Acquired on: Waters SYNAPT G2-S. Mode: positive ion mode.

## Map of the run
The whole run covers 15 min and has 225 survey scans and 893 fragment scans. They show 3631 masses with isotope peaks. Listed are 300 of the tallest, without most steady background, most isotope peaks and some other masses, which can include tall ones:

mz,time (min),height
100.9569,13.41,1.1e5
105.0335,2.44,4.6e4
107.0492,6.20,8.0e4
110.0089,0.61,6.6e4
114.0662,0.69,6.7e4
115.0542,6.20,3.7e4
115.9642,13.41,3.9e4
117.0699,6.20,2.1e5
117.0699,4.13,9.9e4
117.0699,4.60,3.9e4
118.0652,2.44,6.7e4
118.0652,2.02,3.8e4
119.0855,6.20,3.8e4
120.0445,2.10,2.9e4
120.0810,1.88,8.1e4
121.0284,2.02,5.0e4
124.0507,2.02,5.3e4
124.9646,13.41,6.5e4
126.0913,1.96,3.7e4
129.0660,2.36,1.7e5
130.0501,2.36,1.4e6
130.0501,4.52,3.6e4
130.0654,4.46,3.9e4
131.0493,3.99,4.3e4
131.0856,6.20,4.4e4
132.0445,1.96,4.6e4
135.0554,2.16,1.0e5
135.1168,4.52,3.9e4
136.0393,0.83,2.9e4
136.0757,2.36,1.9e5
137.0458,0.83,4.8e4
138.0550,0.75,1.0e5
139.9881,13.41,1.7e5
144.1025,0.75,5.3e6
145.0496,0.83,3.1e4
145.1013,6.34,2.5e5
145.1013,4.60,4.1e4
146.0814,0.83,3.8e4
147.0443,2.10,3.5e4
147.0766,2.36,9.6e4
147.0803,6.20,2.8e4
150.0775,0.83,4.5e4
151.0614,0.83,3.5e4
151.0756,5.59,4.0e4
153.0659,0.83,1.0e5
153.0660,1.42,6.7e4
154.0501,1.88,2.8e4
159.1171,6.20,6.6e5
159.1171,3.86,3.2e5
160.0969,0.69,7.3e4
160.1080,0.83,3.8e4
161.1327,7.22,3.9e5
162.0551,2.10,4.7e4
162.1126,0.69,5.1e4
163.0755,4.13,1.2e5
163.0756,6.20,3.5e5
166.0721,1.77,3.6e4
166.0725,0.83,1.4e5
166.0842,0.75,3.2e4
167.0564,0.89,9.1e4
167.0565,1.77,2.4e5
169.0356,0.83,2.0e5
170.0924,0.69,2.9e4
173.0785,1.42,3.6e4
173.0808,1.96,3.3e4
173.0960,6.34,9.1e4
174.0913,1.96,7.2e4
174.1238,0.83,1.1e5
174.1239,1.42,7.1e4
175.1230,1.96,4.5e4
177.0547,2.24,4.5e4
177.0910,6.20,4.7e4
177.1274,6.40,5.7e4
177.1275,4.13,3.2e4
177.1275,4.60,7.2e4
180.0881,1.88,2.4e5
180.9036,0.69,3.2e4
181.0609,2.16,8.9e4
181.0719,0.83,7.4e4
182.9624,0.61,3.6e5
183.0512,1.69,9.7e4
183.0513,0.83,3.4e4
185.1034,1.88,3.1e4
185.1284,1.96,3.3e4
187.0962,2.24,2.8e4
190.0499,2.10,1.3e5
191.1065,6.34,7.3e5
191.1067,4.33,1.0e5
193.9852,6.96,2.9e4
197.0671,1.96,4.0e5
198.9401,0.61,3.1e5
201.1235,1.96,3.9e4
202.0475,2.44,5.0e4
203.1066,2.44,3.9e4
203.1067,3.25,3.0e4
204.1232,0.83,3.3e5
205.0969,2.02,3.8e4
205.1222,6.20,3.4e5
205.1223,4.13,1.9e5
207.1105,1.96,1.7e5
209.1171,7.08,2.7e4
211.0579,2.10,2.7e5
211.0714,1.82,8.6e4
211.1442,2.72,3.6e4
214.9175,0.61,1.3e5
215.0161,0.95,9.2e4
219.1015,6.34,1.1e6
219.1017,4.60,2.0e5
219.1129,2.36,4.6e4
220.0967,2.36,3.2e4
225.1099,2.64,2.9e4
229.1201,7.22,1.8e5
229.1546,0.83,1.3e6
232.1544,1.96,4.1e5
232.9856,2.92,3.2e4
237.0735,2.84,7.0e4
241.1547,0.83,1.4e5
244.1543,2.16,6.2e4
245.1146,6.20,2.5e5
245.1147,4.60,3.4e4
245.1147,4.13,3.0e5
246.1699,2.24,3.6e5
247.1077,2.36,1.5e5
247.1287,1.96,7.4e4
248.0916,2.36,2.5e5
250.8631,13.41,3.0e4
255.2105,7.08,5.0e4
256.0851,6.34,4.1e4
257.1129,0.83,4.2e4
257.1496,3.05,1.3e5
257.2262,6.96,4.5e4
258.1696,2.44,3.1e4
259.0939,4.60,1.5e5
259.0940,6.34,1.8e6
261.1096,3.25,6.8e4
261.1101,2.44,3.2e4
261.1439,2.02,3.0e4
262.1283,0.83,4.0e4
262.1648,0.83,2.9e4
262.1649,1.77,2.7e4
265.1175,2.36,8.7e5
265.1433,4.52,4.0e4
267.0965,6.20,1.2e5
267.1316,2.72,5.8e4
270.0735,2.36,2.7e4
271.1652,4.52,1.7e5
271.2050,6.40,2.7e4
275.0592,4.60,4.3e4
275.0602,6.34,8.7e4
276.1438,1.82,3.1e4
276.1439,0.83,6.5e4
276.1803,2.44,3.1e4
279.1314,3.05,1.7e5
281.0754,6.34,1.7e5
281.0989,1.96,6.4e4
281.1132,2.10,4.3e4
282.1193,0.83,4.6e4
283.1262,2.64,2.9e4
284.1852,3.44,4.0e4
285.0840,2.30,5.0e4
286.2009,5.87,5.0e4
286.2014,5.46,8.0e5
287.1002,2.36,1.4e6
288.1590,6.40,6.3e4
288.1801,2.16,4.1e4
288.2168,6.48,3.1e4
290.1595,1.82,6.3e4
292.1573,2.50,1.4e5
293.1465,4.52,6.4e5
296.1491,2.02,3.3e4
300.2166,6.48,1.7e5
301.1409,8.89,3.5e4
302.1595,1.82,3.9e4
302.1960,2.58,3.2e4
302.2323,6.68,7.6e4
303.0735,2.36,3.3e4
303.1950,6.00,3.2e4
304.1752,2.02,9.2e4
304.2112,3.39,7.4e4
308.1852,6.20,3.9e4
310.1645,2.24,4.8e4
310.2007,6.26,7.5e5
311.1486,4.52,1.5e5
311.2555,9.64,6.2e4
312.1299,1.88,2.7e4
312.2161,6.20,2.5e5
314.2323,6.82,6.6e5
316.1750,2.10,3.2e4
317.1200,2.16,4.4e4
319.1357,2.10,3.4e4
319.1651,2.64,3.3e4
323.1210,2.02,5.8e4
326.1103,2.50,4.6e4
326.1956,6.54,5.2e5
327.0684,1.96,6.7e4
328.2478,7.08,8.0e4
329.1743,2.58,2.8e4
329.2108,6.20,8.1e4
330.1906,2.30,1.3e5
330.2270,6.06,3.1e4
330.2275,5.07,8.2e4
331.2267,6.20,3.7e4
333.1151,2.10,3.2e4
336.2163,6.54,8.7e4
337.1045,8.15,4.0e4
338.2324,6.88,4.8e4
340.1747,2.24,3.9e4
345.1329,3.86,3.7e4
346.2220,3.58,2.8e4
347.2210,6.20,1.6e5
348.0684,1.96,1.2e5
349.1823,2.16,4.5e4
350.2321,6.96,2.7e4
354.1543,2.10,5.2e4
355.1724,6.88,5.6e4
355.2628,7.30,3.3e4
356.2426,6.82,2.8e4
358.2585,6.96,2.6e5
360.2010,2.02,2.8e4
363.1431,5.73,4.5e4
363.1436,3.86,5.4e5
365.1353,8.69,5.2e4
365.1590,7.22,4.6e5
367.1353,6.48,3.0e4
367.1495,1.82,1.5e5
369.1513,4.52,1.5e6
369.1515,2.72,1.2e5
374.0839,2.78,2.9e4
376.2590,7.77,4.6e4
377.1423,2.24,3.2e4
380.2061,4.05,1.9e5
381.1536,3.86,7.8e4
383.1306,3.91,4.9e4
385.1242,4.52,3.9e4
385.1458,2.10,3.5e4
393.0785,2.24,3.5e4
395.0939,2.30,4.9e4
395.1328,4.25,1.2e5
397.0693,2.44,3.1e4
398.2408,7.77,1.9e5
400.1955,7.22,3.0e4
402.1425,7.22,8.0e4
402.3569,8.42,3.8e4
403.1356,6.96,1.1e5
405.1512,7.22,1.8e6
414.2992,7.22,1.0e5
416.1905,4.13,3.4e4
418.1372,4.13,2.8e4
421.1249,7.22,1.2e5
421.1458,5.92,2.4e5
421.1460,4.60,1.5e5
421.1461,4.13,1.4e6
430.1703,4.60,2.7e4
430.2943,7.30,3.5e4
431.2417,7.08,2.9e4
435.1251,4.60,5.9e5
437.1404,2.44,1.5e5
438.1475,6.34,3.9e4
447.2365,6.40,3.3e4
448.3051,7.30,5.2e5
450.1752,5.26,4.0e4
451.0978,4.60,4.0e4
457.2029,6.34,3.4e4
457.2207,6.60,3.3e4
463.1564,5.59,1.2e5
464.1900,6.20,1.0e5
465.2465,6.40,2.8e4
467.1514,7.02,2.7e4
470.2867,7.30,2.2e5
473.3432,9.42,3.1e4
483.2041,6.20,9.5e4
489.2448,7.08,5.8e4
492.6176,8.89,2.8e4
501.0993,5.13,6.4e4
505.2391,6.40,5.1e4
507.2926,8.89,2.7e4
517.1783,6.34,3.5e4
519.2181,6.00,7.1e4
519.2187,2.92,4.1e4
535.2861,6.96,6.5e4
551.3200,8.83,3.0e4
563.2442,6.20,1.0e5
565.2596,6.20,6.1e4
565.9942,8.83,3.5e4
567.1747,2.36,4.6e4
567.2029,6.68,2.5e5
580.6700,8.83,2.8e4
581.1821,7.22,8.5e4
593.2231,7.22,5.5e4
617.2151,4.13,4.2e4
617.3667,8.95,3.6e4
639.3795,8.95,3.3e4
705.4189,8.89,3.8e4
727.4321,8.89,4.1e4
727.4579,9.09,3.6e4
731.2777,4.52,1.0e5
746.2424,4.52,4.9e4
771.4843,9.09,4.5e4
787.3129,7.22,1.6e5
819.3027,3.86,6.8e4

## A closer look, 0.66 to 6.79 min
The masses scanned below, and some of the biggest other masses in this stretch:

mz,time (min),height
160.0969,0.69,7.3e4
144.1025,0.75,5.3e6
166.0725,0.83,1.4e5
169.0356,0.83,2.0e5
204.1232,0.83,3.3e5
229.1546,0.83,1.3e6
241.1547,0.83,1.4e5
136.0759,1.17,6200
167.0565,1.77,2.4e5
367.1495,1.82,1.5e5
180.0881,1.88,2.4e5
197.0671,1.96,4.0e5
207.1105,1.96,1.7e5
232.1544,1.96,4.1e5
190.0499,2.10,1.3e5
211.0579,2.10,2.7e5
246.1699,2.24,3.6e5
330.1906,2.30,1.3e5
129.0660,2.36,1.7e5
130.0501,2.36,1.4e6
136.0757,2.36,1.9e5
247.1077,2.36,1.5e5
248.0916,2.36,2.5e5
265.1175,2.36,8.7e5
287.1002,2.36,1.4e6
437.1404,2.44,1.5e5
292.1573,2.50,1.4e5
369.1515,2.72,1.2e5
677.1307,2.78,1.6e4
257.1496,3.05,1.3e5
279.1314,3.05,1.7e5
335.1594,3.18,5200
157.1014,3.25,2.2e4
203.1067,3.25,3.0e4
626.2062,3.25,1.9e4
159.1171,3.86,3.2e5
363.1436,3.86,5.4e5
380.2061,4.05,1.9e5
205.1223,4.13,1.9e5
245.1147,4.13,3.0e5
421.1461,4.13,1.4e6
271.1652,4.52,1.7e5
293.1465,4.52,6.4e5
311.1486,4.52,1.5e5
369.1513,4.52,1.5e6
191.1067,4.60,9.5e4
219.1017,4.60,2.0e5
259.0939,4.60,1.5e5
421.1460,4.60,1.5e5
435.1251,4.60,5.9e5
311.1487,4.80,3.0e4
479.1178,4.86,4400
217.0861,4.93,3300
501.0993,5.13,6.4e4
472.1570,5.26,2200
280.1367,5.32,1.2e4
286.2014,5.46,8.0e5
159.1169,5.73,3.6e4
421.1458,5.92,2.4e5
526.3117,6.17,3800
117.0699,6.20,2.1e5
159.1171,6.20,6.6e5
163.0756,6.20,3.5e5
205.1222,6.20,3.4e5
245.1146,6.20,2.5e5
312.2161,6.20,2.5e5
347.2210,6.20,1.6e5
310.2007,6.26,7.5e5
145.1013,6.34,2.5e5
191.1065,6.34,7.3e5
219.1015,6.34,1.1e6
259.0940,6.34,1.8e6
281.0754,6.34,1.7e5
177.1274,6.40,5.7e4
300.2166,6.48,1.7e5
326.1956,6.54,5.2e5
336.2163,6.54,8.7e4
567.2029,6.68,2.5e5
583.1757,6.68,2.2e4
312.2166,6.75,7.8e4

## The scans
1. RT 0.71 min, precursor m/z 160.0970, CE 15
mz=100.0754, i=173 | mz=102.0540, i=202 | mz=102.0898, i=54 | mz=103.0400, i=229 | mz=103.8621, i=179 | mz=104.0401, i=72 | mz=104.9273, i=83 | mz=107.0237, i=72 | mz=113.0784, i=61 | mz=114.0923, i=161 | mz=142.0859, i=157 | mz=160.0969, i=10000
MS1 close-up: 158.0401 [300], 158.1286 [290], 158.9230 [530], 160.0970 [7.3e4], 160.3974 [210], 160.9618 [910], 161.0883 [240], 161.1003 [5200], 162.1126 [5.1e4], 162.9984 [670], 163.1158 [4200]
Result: Composition C7H14NO3+; not identified further. Estimated probability 1.00.

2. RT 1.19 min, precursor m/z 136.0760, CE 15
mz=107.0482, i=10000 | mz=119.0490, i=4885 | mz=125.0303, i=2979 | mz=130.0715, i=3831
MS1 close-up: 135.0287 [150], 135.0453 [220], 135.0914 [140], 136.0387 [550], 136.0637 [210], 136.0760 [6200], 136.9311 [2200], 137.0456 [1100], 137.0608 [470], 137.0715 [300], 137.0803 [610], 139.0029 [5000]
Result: Composition C8H10NO+; not identified further. Estimated probability 0.97.

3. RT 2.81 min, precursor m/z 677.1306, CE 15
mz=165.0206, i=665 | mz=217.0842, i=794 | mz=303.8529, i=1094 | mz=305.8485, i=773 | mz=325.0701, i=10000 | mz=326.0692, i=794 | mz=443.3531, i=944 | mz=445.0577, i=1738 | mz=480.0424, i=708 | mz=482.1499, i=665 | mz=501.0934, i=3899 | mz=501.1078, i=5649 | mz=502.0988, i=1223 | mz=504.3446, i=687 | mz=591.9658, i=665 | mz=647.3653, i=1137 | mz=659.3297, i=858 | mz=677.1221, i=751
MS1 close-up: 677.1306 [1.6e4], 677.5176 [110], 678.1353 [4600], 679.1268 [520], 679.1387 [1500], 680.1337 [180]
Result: Ion formula probably C28H30NaO18+. This scan alone may not settle the call.

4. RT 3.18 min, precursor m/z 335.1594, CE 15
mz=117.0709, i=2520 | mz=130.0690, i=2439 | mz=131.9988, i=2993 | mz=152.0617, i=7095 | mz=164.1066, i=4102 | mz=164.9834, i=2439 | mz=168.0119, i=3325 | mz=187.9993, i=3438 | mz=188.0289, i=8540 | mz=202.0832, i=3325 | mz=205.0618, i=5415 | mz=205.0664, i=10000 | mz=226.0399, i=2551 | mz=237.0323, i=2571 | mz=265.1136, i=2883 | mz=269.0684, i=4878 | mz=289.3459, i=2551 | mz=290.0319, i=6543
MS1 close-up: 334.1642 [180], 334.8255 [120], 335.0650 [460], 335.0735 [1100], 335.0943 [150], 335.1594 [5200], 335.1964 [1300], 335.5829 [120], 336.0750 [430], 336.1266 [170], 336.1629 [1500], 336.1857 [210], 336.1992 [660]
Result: Fragments with one fitting formula: 117.0709 C9H9+.

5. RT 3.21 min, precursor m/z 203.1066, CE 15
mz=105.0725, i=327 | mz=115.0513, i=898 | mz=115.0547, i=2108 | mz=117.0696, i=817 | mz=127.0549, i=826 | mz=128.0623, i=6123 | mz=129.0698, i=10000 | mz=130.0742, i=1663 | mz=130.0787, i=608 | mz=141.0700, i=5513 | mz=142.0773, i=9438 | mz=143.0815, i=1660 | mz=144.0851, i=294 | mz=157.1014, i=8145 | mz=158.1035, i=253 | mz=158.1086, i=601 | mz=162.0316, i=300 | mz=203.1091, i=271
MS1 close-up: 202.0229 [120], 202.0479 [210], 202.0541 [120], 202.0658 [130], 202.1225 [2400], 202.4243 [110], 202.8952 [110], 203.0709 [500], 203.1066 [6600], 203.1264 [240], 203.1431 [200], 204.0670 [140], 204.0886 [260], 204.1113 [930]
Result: Composition C13H15O2+; not identified further. Estimated probability 1.00.

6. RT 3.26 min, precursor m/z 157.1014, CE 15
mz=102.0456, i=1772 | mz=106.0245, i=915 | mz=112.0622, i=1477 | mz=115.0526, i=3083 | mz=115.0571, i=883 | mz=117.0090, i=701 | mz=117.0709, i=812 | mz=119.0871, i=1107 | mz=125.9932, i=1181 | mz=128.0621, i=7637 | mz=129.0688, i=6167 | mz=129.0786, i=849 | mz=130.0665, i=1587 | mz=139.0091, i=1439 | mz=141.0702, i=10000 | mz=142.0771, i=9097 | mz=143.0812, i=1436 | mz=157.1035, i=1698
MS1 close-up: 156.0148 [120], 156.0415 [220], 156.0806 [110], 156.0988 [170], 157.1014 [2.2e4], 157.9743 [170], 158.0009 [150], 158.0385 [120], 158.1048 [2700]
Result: Elutes with scan 5, which has this ion among its fragments, so it may be a piece broken off in the ion source. From this scan alone: Composition C12H13+; not identified further. Possibly formed in the source. Estimated probability 0.98.

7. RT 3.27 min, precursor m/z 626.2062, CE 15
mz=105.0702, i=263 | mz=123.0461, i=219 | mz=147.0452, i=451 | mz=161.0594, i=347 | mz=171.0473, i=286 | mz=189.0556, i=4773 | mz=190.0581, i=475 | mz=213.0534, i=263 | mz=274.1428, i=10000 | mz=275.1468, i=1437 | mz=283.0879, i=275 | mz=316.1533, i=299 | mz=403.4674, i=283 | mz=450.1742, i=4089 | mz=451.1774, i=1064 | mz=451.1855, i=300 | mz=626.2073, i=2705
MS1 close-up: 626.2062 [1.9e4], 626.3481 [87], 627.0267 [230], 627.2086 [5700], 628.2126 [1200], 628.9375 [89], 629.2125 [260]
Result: C28H36NO15+; most likely C28H35NO15 as [M+H]+. No structure assigned. Estimated probability 0.94.

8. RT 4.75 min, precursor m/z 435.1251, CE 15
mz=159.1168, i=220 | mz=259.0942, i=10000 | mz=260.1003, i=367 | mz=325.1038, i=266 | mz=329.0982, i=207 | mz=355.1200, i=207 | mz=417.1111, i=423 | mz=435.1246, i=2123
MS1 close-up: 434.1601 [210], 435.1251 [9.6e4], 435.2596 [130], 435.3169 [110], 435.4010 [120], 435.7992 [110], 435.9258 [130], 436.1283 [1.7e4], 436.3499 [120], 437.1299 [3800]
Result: Losses from the precursor: C6H8O6 to 259.0942. C19H24NaO10+; most likely C19H24O10 as [M+Na]+. No structure assigned. Another ion of the same compound would help confirm this. Estimated probability 0.81.

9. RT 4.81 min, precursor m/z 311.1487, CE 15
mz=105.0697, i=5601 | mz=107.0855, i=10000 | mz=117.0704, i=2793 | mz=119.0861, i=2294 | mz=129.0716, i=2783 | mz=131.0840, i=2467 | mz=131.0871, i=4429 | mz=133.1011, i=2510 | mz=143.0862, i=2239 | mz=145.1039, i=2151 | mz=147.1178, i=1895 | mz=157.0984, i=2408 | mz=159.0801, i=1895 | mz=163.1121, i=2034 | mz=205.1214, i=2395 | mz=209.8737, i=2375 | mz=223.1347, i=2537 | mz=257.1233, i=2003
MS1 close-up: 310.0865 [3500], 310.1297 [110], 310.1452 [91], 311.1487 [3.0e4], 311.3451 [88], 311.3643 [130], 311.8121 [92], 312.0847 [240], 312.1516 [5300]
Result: Losses from the precursor: C6H12O6 to 131.0871, C6H12O6 to 131.0840. C16H23O6+; most likely C16H22O6 as [M+H]+. No structure assigned. Estimated probability 0.84.

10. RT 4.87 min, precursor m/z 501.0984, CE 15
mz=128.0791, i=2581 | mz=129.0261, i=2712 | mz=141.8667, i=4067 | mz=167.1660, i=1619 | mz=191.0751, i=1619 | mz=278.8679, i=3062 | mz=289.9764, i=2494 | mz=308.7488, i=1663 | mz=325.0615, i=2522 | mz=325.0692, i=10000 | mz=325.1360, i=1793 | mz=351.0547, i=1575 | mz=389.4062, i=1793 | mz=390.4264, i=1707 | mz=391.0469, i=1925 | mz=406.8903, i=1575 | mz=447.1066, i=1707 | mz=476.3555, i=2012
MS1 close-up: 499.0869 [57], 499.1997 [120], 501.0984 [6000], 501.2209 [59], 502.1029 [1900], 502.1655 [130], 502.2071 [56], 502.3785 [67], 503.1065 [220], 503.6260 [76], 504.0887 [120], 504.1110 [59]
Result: Losses from the precursor: C6H8O6 to 325.0692. Ion formula probably C22H22NaO12+. This scan alone may not settle the call. Much of the strong signal is not assigned to this ion.

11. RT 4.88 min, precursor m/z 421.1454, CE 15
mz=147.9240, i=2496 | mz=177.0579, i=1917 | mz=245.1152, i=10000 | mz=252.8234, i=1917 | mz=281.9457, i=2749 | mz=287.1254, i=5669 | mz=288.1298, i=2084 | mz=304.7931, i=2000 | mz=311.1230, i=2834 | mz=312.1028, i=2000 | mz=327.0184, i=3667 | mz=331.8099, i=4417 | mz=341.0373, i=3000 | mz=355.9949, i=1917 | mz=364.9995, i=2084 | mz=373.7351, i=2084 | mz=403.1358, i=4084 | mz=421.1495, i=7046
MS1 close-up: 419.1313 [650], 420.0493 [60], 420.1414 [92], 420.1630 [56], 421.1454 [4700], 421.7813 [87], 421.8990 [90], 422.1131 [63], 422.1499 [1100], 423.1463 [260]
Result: Losses from the precursor: H2O to 403.1358, C6H8O6 to 245.1152. Ion formula probably C19H26NaO9+. This scan alone may not settle the call.

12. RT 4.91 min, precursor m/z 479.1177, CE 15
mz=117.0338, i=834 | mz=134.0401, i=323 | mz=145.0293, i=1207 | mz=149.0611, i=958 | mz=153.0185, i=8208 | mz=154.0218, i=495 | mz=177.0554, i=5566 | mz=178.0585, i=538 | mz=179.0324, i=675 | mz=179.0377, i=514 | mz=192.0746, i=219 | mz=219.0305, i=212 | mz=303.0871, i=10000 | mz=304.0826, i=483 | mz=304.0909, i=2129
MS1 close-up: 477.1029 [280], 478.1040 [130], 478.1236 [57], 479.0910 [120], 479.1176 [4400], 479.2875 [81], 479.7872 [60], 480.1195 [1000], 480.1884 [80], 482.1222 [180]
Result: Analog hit: eriodictoyl-7-O-beta-D-glucopyranosiduronic acid | O=C1CC(c2ccc(O)c(O)c2)Oc2cc(OC3OC(C(=O)O)C(O)C(O)C3O)cc(O)c21 | [M+H]+ | delta +14.0157 | +CH2. So [M+H]+ of C22H22O12. The formula is firmer than the structure.

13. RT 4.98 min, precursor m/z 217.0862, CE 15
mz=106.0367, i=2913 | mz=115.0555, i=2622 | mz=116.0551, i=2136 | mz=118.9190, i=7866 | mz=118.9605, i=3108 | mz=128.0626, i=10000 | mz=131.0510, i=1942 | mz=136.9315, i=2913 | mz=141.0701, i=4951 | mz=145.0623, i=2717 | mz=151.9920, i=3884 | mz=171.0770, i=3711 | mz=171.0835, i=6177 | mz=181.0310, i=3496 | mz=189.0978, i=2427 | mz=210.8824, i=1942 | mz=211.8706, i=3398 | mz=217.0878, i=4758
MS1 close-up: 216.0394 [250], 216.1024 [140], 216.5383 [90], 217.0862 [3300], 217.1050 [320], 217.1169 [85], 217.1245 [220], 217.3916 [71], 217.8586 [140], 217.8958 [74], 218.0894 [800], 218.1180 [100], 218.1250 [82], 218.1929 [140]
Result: Ion formula probably C13H13O3+. Much of the strong signal is not assigned to this ion.

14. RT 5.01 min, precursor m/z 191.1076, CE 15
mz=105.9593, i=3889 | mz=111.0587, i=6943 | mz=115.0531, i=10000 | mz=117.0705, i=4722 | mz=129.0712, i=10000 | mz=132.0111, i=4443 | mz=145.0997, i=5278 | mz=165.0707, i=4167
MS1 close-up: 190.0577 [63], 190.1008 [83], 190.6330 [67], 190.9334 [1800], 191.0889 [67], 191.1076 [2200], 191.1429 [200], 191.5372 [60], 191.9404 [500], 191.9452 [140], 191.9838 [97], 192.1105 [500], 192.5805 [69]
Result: Ion formula probably C12H15O2+. Estimated probability 0.73. The spectrum may be mixed.

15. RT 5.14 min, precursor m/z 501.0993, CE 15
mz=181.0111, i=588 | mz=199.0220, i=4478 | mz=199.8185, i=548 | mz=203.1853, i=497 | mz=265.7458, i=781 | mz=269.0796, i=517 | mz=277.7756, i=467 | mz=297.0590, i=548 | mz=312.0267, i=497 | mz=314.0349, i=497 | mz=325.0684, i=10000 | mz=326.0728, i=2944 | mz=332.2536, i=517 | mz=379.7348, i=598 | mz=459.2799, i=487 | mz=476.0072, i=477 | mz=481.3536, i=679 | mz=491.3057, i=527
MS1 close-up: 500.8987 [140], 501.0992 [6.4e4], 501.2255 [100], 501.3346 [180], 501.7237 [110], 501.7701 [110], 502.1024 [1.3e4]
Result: Composition C22H22NaO12+; not identified further. Estimated probability 0.96.

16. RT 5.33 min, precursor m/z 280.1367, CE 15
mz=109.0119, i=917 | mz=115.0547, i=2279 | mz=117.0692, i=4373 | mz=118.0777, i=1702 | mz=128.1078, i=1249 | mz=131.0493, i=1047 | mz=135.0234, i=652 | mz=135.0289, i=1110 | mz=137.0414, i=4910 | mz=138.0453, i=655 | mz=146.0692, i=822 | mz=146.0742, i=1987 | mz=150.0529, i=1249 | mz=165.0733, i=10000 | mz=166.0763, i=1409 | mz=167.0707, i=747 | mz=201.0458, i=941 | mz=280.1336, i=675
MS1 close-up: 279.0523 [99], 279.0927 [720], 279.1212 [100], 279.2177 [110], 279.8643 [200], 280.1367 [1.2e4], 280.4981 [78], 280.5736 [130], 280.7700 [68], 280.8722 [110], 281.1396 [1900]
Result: Best structure, with high confidence: 2-Methyl-4'-(methylthio)-2-morpholinopropiophenone, CSc1ccc(C(=O)C(C)(C)N2CCOCC2)cc1 (C15H21NO2S, [M+H]+). Estimated probability 0.93.
Chance of each structure for C15H21NO2S [M+H]+: 2-Methyl-4'-(methylthio)-2-morpholinopropiophenone, CSc1ccc(C(=O)C(C)(C)N2CCOCC2)cc1 (0.93) | something else (0.07)

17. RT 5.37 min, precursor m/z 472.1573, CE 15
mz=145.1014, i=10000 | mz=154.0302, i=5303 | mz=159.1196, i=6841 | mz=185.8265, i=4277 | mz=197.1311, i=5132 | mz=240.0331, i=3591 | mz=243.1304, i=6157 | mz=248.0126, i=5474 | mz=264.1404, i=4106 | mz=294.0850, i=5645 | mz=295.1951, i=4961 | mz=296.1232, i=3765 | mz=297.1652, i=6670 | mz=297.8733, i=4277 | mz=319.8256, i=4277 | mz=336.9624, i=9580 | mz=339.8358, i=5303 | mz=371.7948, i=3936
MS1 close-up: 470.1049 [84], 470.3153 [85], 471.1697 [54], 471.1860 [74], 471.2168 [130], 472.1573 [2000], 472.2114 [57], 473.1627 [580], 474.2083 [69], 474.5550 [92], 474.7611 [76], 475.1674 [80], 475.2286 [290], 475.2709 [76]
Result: Losses from the precursor: C6H8O6 to 296.1232. Composition C22H27NNaO9+; not identified further. Another ion of the same compound would help confirm this.

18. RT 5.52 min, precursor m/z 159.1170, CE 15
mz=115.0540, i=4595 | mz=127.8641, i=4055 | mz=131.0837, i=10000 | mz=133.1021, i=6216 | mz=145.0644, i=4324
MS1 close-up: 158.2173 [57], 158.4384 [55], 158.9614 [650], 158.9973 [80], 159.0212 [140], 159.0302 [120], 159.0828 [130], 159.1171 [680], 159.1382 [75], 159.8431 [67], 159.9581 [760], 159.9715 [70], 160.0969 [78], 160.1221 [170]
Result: Ion formula probably C12H15+. Much of the strong signal is not assigned to this ion. The spectrum may be mixed.

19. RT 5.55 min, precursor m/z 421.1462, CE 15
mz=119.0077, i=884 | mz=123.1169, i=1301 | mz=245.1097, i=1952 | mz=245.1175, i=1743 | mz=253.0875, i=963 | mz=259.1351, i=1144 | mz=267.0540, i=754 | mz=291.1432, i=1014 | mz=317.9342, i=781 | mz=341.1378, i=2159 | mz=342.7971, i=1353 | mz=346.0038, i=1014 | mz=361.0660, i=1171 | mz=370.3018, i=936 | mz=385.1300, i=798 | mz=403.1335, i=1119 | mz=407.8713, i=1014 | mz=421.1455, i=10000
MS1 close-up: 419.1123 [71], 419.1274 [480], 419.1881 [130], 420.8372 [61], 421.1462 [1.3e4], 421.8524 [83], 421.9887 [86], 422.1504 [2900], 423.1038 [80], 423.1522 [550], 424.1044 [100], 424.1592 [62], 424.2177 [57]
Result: Composition C19H26NaO9+; not identified further. This scan alone may not settle the call.

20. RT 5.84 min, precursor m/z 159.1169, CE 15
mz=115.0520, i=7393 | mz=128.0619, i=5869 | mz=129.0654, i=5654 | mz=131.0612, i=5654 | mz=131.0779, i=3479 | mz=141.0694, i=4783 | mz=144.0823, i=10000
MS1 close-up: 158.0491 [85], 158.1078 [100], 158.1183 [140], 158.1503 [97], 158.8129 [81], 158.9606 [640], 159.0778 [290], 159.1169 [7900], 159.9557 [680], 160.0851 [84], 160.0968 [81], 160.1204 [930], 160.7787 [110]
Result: Composition C12H15+; not identified further. This scan alone may not settle the call. Much of the strong signal is not assigned to this ion.

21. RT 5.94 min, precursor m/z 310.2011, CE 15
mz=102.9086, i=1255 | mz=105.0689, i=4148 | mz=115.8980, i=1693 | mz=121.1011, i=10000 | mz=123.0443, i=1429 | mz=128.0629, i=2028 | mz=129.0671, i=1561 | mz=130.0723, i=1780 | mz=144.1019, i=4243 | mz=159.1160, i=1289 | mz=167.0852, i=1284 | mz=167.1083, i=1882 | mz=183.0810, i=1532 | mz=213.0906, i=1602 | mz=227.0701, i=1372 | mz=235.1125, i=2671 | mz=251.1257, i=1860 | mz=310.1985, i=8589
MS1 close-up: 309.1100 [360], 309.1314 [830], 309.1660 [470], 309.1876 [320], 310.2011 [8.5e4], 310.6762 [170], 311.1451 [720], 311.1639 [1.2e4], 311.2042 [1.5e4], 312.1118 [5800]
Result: Fragments with one fitting formula: 167.1083 C10H15O2+, 121.1011 C9H13+. Formula candidates: C17H28NO4+, score 0.66. Top candidate: [M+H]+ of C17H27NO4.

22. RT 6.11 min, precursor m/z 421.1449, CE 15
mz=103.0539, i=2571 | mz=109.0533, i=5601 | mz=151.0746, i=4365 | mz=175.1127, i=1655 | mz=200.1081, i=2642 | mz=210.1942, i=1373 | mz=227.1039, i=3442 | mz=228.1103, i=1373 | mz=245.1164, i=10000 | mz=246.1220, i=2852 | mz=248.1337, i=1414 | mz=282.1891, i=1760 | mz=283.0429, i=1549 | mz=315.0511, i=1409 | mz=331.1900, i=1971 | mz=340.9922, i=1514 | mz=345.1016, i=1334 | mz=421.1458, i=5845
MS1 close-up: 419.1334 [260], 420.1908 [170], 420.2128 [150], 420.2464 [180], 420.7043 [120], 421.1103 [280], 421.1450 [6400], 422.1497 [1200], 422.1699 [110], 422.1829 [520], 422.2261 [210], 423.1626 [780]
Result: C19H26NaO9+; most likely C19H26O9 as [M+Na]+. No structure assigned. This scan alone may not settle the call. Estimated probability 0.74.

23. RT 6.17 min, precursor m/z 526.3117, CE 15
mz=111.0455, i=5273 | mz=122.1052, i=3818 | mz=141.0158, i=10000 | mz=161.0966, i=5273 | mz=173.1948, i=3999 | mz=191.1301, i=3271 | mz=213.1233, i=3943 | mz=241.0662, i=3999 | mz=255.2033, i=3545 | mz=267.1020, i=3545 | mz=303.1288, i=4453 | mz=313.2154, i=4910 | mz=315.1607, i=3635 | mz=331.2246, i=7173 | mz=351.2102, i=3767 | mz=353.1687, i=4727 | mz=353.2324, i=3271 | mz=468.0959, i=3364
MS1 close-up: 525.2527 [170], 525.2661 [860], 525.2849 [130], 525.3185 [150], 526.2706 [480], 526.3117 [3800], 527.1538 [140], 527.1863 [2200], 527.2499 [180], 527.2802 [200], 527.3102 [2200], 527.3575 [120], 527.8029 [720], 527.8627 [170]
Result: Fragments with one fitting formula: 111.0455 C6H7O2+.

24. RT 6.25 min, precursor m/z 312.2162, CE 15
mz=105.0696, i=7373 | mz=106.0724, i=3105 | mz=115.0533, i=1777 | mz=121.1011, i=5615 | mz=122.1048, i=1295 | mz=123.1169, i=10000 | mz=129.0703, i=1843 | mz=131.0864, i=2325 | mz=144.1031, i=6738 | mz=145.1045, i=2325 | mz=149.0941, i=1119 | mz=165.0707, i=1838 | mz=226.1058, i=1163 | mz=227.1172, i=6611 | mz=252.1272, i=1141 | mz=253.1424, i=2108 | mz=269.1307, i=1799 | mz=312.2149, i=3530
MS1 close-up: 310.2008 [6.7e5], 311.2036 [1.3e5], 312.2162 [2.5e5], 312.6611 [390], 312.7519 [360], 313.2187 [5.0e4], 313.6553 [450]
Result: Losses from the precursor: C3H9N to 253.1424. Ion formula probably C17H30NO4+. Estimated probability 0.84.

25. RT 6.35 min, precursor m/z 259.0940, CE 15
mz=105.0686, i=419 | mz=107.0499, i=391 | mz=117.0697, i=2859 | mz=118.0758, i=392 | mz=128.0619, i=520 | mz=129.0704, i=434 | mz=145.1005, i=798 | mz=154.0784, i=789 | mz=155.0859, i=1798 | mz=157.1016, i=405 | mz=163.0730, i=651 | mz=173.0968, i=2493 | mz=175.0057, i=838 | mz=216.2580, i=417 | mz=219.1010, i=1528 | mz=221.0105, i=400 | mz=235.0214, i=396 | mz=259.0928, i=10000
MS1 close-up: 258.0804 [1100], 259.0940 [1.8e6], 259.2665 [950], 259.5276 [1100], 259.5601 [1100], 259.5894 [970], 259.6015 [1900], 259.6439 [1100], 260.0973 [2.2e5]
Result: Composition C13H16NaO4+; not identified further. Another ion of the same compound would help confirm this. Estimated probability 0.94.

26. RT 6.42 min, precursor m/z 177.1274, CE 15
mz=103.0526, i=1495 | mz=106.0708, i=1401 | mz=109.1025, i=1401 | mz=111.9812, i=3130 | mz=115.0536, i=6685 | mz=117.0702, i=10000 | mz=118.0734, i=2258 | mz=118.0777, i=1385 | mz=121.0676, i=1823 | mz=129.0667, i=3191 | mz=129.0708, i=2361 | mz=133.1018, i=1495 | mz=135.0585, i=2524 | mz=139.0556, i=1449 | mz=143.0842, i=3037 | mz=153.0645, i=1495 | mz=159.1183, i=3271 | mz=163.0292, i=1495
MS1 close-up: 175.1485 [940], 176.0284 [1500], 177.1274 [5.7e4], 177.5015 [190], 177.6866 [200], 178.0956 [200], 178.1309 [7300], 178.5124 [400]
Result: Composition C12H17O+; not identified further. Estimated probability 0.98.

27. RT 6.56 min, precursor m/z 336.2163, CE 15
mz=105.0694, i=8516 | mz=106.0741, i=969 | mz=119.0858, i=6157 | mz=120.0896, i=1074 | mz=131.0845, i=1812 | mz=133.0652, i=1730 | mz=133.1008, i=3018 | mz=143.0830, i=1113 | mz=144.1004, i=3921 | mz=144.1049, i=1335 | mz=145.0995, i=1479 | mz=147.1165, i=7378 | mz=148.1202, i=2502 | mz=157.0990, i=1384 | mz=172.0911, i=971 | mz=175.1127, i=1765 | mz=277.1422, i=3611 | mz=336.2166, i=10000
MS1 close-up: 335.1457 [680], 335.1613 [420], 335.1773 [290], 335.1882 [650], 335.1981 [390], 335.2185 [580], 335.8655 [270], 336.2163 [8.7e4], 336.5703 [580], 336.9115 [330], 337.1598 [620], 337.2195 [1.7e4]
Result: Composition C19H30NO4+; not identified further. Estimated probability 0.99.

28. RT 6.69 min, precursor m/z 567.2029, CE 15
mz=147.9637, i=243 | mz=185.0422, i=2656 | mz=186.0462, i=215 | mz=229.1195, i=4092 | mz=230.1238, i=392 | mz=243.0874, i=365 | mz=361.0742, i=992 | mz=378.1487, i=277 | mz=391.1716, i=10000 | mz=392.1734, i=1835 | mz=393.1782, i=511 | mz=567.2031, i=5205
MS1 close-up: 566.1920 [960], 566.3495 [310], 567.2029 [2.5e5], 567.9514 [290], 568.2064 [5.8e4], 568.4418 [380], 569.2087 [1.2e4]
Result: C25H36NaO13+; most likely C25H36O13 as [M+Na]+. No structure assigned. Estimated probability 0.99.

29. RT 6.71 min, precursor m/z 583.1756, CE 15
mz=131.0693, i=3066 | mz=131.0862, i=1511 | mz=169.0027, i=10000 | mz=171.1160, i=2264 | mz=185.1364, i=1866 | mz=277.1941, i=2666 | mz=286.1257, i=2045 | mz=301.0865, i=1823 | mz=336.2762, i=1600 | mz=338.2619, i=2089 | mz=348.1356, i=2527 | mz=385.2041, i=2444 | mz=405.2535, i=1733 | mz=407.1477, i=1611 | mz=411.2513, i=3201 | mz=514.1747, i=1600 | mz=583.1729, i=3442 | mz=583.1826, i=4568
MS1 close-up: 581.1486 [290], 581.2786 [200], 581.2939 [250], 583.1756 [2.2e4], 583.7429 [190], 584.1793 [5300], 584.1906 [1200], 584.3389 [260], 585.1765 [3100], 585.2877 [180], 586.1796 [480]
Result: Appears at about the same time as scan 28, and the two masses fit one molecule, C25H36O13, as [M+Na]+ there and [M+K]+ here. So this ion is probably C25H36KO13+.

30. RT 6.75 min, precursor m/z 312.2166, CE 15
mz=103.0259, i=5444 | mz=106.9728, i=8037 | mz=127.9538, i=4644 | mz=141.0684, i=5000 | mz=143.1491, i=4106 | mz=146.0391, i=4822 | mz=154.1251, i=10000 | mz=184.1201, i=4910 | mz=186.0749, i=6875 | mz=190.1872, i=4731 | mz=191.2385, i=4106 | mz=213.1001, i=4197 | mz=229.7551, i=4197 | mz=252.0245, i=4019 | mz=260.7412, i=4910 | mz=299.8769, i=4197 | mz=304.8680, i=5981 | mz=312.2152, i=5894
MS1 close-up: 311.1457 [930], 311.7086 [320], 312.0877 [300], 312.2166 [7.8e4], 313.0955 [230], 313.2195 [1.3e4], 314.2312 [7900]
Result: Ion formula probably C17H30NO4+. This scan alone may not settle the call. Much of the strong signal is not assigned to this ion.

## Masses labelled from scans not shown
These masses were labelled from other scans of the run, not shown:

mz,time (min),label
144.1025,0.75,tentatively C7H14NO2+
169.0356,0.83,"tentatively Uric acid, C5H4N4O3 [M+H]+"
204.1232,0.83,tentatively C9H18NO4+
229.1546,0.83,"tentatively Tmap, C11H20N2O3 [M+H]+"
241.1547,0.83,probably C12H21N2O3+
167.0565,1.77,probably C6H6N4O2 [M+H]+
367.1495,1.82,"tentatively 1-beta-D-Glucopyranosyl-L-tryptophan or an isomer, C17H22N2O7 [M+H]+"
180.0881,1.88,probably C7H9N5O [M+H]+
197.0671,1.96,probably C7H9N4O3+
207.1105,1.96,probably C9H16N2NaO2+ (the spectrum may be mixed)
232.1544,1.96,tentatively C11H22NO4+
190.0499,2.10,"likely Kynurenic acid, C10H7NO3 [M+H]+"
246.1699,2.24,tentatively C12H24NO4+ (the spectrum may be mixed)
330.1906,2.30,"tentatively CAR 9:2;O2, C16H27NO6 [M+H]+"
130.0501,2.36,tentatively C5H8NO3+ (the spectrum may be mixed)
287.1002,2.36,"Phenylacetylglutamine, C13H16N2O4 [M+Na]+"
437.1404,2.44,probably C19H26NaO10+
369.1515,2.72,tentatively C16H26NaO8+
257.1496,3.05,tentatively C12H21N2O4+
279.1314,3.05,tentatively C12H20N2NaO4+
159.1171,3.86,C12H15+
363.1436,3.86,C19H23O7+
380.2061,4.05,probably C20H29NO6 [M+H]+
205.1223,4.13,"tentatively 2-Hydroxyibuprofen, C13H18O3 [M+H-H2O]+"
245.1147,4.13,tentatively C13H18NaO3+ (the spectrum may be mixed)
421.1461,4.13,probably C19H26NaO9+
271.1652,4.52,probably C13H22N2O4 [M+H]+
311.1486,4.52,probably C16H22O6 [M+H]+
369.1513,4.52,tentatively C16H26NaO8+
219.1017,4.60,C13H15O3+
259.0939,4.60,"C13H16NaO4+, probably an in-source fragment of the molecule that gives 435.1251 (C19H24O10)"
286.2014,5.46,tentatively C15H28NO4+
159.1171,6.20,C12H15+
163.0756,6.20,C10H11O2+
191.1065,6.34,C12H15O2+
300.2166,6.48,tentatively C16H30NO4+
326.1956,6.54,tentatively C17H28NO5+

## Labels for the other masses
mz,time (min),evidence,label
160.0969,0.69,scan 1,C7H14NO3+
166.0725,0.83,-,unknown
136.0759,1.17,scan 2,C8H10NO+
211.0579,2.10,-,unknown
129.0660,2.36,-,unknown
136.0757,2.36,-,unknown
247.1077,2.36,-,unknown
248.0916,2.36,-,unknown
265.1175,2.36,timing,probably [M+H]+ of the molecule that gives 287.1002 (Phenylacetylglutamine)
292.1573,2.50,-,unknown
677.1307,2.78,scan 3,tentatively C28H30NaO18+
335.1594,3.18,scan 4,unknown
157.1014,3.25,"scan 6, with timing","C12H13+, probably an in-source fragment of the molecule that gives 203.1067 (C13H15O2+)"
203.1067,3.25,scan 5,C13H15O2+
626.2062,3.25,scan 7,probably C28H35NO15 [M+H]+
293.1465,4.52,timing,probably [M+Na]+ of the molecule that gives 271.1652 (C13H22N2O4)
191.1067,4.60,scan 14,tentatively C12H15O2+ (the spectrum may be mixed)
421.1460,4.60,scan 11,tentatively C19H26NaO9+
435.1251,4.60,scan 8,probably C19H24O10 [M+Na]+
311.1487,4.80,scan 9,probably C16H22O6 [M+H]+
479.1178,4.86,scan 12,probably C22H22O12 [M+H]+
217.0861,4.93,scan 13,tentatively C13H13O3+ (the spectrum may be mixed)
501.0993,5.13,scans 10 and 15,tentatively C22H22NaO12+ (the spectrum may be mixed)
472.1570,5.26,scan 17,probably C22H27NNaO9+
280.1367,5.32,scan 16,"2-Methyl-4'-(methylthio)-2-morpholinopropiophenone, C15H21NO2S [M+H]+, usually a lab contaminant"
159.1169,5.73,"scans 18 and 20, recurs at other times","tentatively C12H15+ (the spectrum may be mixed) (perhaps background, or a peak's tail)"
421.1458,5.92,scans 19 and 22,probably C19H26O9 [M+Na]+
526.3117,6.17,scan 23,unknown
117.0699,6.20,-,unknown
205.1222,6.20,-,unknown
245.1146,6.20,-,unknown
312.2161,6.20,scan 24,tentatively C17H30NO4+
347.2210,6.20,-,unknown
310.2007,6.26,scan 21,unknown
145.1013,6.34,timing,probably an in-source fragment of the molecule that gives 259.0940 (C13H16O4)
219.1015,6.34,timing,probably [M+H-H2O]+ of the molecule that gives 259.0940 (C13H16O4)
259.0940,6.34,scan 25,"probably C13H16NaO4+, which with 219.1015, 281.0754 and 145.1013 fits [M+Na]+ of C13H16O4"
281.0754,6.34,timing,probably [M+2Na-H]+ of the molecule that gives 259.0940 (C13H16O4)
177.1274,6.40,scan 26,C12H17O+
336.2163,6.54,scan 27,C19H30NO4+
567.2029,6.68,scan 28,probably C25H36O13 [M+Na]+
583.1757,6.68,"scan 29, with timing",probably [M+K]+ of the molecule that gives 567.2029 (C25H36O13)
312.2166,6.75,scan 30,tentatively C17H30NO4+ (the spectrum may be mixed)

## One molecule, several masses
- At 2.36 min, 2 masses probably come from one molecule, Phenylacetylglutamine (C13H16N2O4): 287.1002 [M+Na]+ and 265.1175 [M+H]+.
- At 4.52 min, 2 masses probably come from one molecule, C13H22N2O4: 271.1652 [M+H]+ and 293.1465 [M+Na]+.
- At 4.60 min, 2 masses probably come from one molecule, C19H24O10: 435.1251 [M+Na]+ and 259.0939 fragment.
- At 6.34 min, 4 masses probably come from one molecule, C13H16O4: 259.0940 [M+Na]+, 219.1015 [M+H-H2O]+, 281.0754 [M+2Na-H]+ and 145.1013 fragment.
- At 6.68 min, 2 masses probably come from one molecule, C25H36O13: 567.2029 [M+Na]+ and 583.1757 [M+K]+.